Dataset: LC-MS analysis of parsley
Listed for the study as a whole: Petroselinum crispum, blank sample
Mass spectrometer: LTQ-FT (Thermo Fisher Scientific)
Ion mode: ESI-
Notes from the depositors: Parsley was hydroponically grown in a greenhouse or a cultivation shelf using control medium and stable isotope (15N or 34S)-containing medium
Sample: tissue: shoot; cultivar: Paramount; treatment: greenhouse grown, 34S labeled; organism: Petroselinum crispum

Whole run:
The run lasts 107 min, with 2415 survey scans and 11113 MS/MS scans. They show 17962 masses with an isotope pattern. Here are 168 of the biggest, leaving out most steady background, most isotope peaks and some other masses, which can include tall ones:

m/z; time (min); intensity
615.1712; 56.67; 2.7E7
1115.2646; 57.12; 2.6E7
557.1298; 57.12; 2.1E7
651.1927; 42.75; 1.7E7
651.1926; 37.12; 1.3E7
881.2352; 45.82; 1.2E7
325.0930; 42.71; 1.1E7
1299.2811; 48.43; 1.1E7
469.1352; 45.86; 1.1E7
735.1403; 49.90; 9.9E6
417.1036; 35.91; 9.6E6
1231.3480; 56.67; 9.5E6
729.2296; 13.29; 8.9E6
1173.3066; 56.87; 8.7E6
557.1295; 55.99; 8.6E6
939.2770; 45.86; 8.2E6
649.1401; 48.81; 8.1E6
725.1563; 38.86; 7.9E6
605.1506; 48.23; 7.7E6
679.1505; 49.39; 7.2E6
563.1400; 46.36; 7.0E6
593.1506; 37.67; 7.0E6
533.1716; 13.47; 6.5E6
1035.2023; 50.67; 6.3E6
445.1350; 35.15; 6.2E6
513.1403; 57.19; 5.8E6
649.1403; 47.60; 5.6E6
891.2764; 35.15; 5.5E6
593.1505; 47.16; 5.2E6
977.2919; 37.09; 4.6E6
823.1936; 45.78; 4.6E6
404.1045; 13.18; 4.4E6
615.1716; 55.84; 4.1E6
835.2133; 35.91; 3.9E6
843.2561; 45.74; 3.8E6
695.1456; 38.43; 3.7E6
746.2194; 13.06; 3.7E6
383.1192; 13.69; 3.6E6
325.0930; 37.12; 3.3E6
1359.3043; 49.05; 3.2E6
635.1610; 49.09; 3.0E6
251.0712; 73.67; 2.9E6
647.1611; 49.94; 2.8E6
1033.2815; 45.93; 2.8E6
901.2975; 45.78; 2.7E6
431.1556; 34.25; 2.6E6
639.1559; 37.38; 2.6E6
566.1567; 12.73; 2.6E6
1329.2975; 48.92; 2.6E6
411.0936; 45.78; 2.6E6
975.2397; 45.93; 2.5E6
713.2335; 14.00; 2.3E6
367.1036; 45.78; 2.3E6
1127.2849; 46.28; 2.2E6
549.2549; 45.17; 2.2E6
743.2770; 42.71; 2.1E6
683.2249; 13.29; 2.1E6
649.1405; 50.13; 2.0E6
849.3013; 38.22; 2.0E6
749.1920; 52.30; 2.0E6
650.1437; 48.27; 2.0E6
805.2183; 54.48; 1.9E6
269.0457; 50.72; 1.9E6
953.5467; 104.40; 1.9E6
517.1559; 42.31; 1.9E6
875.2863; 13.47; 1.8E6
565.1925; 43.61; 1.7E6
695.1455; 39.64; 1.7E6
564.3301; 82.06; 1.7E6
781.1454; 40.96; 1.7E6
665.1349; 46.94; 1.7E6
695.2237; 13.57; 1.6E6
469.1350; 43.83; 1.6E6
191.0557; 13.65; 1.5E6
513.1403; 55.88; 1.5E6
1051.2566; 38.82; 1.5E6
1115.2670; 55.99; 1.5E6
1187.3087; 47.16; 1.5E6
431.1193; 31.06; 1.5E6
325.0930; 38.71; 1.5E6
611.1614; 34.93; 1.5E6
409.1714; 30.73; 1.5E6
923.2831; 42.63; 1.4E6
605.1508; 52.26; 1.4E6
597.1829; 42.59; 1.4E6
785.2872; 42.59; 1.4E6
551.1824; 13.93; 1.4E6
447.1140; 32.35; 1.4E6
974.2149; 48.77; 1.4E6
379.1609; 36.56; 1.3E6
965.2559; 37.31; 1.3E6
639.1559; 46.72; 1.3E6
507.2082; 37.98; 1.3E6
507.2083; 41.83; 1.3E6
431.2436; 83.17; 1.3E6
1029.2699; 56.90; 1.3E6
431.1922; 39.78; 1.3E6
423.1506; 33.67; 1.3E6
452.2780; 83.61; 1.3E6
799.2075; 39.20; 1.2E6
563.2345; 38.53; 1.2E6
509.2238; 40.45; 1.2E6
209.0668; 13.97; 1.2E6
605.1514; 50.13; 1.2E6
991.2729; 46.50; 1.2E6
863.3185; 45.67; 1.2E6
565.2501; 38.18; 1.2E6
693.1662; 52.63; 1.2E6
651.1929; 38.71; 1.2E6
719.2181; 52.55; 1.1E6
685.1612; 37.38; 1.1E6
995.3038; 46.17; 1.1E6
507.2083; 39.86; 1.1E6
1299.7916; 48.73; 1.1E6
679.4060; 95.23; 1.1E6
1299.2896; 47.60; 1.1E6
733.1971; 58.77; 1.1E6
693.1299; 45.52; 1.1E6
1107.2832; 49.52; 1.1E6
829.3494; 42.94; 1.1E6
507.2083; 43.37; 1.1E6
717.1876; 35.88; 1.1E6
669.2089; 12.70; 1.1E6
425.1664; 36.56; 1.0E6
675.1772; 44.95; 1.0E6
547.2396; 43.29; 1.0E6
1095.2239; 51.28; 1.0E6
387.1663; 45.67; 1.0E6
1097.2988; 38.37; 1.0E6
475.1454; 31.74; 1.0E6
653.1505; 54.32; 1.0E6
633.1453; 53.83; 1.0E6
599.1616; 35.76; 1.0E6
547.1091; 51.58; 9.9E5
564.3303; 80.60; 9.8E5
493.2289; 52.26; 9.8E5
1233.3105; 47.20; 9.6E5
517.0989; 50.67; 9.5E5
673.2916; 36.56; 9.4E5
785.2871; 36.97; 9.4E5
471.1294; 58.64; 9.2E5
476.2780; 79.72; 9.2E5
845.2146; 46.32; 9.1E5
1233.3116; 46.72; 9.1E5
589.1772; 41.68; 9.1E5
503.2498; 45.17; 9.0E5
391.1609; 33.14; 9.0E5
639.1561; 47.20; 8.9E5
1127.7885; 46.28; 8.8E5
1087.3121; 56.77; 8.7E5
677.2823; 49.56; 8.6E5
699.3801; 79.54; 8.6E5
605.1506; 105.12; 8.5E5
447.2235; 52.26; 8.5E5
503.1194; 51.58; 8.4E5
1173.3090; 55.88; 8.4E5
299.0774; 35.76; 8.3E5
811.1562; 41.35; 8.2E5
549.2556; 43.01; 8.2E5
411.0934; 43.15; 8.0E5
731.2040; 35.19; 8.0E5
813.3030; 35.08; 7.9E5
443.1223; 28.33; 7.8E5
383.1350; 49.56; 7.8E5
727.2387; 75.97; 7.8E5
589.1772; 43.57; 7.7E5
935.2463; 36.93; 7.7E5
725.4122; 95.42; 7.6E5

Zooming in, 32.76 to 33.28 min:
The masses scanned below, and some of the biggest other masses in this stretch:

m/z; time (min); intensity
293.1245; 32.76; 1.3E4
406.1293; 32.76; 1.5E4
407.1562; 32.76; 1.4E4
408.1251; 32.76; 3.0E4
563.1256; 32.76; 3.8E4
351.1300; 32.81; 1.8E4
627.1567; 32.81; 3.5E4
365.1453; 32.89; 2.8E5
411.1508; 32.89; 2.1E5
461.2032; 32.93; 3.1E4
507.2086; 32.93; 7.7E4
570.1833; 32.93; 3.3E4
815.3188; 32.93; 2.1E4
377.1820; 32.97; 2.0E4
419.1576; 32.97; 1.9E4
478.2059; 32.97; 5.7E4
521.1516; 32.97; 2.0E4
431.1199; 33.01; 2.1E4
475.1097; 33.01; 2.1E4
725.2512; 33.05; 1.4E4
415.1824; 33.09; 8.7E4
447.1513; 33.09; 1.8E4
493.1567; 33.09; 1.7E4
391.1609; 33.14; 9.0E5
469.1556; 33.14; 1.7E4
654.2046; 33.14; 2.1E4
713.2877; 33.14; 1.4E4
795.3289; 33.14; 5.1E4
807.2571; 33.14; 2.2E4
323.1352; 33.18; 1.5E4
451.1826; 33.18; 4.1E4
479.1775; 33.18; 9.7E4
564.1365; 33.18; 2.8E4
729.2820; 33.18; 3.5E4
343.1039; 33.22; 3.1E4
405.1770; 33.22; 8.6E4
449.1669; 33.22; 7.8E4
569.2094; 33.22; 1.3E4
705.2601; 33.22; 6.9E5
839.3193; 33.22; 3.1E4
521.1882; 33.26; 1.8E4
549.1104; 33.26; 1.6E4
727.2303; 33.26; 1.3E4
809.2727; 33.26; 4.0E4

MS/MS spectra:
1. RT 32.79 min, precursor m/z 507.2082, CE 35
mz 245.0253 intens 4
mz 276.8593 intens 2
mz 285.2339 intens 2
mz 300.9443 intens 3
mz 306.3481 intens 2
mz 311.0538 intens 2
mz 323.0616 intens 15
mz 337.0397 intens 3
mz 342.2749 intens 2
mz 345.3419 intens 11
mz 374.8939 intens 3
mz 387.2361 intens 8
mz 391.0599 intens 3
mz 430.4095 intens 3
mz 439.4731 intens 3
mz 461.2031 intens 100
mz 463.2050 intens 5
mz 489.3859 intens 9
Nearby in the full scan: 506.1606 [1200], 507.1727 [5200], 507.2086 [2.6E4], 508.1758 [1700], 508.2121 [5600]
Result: The ion is C22H35O13-. Estimated probability 0.93.
Peaks: 323.0616 C11H15O11-; 461.2031 C21H33O11- (CH2O2 lost)

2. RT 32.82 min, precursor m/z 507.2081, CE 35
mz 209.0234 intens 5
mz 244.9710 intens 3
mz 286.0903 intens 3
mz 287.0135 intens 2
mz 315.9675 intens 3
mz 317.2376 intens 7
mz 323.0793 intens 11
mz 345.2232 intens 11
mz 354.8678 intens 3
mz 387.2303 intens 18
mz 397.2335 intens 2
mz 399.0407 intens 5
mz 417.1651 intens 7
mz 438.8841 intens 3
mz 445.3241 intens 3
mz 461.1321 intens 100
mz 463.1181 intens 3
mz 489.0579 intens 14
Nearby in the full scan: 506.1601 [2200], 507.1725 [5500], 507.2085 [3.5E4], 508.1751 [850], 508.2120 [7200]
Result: The ion is C22H35O13-. A better scan would help confirm this. Some main peaks are unassigned, so the spectrum may be mixed.

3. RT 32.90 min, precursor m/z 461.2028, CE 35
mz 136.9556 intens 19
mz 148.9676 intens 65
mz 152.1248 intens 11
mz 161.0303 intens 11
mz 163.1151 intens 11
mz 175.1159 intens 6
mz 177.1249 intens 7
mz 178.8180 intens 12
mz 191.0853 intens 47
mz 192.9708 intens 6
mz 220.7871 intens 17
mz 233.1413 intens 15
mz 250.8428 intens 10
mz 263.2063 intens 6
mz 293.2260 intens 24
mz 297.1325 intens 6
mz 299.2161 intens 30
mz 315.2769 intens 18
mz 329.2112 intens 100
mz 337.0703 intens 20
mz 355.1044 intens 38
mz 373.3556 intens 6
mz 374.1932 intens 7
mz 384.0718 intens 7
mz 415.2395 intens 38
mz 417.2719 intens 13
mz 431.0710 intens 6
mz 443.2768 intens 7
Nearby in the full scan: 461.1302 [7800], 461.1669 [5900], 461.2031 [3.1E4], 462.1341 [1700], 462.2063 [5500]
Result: Best ion formula, uncertain: C21H33O11-. This ion alone may not settle the call. Some main peaks are unassigned, so the spectrum may be mixed.

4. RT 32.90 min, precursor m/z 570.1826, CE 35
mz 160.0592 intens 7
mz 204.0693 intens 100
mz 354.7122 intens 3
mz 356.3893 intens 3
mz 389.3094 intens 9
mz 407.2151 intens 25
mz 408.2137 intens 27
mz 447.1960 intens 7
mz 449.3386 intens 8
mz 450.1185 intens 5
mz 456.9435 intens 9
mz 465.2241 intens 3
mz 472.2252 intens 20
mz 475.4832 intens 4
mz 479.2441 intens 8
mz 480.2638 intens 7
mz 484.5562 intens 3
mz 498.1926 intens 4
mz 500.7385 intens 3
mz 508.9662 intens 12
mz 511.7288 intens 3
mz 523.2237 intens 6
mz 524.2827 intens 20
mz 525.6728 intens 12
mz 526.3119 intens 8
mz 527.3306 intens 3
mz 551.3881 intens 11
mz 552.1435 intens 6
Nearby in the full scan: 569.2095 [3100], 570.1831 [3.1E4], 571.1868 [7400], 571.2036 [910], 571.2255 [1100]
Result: Best ion formula, uncertain: C25H32NO14-. Some main peaks are unassigned, so the spectrum may be mixed.

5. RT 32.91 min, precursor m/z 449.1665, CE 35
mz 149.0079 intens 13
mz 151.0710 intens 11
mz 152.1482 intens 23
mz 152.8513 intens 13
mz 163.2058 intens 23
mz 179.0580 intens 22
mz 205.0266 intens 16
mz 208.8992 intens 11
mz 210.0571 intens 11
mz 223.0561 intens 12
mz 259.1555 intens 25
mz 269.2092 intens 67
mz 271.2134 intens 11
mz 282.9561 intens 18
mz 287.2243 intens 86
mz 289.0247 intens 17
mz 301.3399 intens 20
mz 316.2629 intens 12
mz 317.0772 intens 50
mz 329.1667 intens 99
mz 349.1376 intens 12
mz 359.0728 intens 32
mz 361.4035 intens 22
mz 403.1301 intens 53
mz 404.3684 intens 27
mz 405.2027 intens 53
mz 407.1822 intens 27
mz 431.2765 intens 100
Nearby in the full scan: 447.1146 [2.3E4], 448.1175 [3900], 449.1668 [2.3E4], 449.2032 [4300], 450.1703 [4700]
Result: Best ion formula, uncertain: C19H29O12-. A better scan would help confirm this. Some main peaks are unassigned, so the spectrum may be mixed.

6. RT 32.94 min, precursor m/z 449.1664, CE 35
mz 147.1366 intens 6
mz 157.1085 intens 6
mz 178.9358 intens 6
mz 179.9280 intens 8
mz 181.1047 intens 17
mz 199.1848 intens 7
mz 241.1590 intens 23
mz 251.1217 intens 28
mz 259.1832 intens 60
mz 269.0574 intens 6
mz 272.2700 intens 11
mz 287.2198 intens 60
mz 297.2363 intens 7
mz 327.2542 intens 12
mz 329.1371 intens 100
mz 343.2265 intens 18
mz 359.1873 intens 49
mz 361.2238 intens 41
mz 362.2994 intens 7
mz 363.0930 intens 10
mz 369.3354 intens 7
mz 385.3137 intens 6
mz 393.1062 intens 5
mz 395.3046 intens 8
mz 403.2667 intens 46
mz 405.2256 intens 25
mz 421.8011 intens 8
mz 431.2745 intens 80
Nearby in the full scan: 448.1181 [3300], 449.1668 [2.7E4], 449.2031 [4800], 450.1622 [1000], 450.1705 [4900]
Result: Best ion formula, uncertain: C19H29O12-. A better scan would help confirm this. Some main peaks are unassigned, so the spectrum may be mixed.

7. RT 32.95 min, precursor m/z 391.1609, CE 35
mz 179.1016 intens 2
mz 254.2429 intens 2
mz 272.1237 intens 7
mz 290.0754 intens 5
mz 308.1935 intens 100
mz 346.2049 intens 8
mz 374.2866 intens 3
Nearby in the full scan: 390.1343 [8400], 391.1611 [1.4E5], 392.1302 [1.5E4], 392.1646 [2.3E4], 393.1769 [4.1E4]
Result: The ion is C17H27O10-. A better scan would help confirm this. Some main peaks are unassigned, so the spectrum may be mixed.

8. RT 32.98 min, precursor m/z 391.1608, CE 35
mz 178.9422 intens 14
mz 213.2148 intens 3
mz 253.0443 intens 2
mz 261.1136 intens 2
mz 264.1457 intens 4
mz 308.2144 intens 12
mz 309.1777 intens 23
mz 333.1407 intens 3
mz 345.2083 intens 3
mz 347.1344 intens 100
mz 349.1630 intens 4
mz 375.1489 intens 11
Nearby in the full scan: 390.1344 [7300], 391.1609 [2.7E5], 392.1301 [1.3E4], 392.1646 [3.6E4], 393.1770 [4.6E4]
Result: Likely formula C16H26O8 ([M+HCOO]-, ion C17H27O10-). A better scan would help confirm this. Estimated probability 0.74.
Peaks: 347.1344 C15H23O9- (C2H4O lost)

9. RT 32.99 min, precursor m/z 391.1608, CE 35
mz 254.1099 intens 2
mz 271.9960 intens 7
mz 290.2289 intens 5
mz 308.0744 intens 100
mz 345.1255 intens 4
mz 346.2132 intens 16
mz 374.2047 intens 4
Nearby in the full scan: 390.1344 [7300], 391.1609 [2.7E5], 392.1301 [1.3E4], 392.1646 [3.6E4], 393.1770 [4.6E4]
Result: Likely formula C16H26O8 ([M+HCOO]-, ion C17H27O10-). A better scan would help confirm this. Estimated probability 0.74.
Peaks: 308.0744 C11H16O10-•

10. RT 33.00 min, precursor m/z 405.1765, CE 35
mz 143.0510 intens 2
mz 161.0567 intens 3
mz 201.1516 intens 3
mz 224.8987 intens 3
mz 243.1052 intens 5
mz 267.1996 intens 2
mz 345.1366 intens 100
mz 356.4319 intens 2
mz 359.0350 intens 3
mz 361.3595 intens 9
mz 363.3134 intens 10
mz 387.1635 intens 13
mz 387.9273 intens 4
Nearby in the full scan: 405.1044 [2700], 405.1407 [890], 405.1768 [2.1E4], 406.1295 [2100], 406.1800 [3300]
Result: Best ion formula, uncertain: C18H29O10-. A better scan would help confirm this. Some main peaks are unassigned, so the spectrum may be mixed.

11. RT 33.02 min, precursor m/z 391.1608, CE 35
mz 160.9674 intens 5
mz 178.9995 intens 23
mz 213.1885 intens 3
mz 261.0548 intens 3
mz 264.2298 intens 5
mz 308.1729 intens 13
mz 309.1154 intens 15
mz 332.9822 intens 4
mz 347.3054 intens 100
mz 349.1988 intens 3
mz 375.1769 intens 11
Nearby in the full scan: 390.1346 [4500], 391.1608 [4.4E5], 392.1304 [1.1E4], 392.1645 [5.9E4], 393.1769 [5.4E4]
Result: The ion is C17H27O10-. A better scan would help confirm this. Some main peaks are unassigned, so the spectrum may be mixed.

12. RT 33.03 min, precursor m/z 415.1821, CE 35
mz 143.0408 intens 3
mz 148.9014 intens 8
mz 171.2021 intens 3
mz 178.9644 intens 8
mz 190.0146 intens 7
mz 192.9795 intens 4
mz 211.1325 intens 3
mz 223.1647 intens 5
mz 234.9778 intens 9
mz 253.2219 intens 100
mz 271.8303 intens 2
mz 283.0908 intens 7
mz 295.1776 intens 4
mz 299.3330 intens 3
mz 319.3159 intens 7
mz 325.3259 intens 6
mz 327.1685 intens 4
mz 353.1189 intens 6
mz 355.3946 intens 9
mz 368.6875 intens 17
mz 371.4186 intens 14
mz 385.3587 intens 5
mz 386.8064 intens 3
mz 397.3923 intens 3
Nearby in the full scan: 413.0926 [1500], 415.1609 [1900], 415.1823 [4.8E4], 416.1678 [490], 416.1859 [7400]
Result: Best ion formula, uncertain: C16H31O12-. Some main peaks are unassigned, so the spectrum may be mixed.

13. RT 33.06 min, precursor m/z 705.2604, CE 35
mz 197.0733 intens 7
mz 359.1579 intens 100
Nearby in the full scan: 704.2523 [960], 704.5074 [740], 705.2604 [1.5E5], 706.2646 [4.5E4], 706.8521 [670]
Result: Best ion formula, uncertain: C31H45O18-. A better scan would help confirm this.

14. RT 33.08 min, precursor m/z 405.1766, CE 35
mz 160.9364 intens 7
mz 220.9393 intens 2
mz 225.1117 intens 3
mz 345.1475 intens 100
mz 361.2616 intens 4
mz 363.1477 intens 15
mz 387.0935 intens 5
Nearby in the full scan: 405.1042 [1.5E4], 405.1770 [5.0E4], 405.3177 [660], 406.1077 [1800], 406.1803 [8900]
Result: Best ion formula, uncertain: C18H29O10-. A better scan would help confirm this. Some main peaks are unassigned, so the spectrum may be mixed.

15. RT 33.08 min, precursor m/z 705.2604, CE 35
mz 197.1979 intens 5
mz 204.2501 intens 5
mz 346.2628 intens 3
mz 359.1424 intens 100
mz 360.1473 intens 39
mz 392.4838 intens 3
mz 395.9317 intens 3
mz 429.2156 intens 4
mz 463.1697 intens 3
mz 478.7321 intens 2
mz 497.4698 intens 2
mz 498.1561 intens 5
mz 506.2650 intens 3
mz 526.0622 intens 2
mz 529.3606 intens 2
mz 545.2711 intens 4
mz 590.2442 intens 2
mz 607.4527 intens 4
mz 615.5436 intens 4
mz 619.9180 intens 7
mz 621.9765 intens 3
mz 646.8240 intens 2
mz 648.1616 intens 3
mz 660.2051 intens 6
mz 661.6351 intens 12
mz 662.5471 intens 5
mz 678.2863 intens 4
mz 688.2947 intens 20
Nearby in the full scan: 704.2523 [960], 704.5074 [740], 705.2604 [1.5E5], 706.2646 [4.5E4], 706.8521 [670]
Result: Best ion formula, uncertain: C31H45O18-.

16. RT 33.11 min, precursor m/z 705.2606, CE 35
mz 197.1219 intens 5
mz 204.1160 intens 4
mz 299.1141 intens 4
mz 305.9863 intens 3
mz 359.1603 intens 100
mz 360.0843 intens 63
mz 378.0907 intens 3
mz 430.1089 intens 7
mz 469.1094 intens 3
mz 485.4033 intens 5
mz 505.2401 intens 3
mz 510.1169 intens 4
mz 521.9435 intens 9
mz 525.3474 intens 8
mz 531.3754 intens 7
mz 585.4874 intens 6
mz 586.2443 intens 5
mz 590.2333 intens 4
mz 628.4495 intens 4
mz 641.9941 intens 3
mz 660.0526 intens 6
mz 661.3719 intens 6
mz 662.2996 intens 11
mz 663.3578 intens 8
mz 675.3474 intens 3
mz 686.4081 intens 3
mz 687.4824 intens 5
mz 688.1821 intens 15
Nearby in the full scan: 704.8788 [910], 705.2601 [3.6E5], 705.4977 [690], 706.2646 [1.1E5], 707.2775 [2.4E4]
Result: Best ion formula, uncertain: C31H45O18-. A better scan would help confirm this. Some main peaks are unassigned, so the spectrum may be mixed.

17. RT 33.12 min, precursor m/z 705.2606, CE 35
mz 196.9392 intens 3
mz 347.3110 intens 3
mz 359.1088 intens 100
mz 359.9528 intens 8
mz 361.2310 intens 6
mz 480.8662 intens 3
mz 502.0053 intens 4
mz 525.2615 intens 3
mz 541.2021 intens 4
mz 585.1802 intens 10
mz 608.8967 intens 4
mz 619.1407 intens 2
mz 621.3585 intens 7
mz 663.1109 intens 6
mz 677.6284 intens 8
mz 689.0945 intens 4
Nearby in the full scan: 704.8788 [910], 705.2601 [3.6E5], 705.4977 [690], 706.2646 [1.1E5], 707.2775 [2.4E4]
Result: Best ion formula, uncertain: C31H45O18-. A better scan would help confirm this. Estimated probability 0.83.
Peaks: 359.1088 C26H15O2-; 585.1802 C26H33O15-

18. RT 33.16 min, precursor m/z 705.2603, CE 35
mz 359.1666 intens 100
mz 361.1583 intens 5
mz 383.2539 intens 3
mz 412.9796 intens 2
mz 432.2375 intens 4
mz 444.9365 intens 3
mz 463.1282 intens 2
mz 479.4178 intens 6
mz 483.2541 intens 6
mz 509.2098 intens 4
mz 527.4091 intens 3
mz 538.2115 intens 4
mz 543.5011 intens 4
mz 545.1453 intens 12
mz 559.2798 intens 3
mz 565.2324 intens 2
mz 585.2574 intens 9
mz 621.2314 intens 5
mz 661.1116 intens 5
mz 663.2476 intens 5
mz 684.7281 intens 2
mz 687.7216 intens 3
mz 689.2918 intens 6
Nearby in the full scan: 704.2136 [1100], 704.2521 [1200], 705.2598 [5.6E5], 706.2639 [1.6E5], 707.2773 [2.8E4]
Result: Best ion formula, uncertain: C31H45O18-. A better scan would help confirm this. Estimated probability 0.83.
Peaks: 359.1666 C24H23O3-; 361.1583 C27H21O-; 509.2098 C18H37O16-; 585.2574 C28H41O13-

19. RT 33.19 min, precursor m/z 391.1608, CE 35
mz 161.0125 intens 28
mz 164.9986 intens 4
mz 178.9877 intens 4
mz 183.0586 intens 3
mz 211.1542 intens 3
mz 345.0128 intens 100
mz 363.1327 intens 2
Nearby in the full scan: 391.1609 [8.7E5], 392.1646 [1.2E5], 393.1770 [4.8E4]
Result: The ion is C17H27O10-. A better scan would help confirm this. Some main peaks are unassigned, so the spectrum may be mixed.

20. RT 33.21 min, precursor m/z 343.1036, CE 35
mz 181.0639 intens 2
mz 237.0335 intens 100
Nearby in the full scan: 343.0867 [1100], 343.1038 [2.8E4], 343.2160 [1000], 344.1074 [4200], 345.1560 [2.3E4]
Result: Best ion formula, uncertain: C15H19O9-. A better scan would help confirm this. Some main peaks are unassigned, so the spectrum may be mixed.

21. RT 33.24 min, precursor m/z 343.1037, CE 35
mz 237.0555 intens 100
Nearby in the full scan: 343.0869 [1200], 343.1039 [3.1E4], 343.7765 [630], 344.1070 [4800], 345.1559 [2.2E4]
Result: Best ion formula, uncertain: C15H19O9-. A better scan would help confirm this. Some main peaks are unassigned, so the spectrum may be mixed.

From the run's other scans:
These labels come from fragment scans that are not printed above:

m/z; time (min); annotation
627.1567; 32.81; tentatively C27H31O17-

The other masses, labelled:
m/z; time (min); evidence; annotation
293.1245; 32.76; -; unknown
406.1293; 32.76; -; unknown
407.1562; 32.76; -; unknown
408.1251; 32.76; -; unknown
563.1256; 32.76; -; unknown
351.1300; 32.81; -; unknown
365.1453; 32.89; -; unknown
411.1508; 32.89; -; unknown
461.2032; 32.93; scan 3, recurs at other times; tentatively C21H33O11- (the spectrum may be mixed) (perhaps background, or a peak's tail)
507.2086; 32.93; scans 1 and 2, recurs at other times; C22H35O13- (perhaps background, or a peak's tail)
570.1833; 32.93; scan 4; tentatively C25H32NO14- (the spectrum may be mixed)
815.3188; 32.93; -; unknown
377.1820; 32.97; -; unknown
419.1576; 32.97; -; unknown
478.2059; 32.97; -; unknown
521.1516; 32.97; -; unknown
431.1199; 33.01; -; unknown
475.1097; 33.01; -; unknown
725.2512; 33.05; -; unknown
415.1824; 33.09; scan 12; tentatively C16H31O12- (the spectrum may be mixed)
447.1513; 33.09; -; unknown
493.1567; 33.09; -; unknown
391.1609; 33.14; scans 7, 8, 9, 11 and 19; probably C16H26O8 [M+HCOO]-
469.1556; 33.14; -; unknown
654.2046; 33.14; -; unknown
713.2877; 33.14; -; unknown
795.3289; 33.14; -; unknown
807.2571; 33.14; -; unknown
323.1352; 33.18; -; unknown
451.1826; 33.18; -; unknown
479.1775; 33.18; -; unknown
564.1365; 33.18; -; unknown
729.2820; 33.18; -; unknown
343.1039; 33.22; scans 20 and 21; tentatively C15H19O9- (the spectrum may be mixed)
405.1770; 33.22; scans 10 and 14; tentatively C18H29O10- (the spectrum may be mixed)
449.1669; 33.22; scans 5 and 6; tentatively C19H29O12- (the spectrum may be mixed)
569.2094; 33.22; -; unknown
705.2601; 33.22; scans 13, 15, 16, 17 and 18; tentatively C31H45O18-
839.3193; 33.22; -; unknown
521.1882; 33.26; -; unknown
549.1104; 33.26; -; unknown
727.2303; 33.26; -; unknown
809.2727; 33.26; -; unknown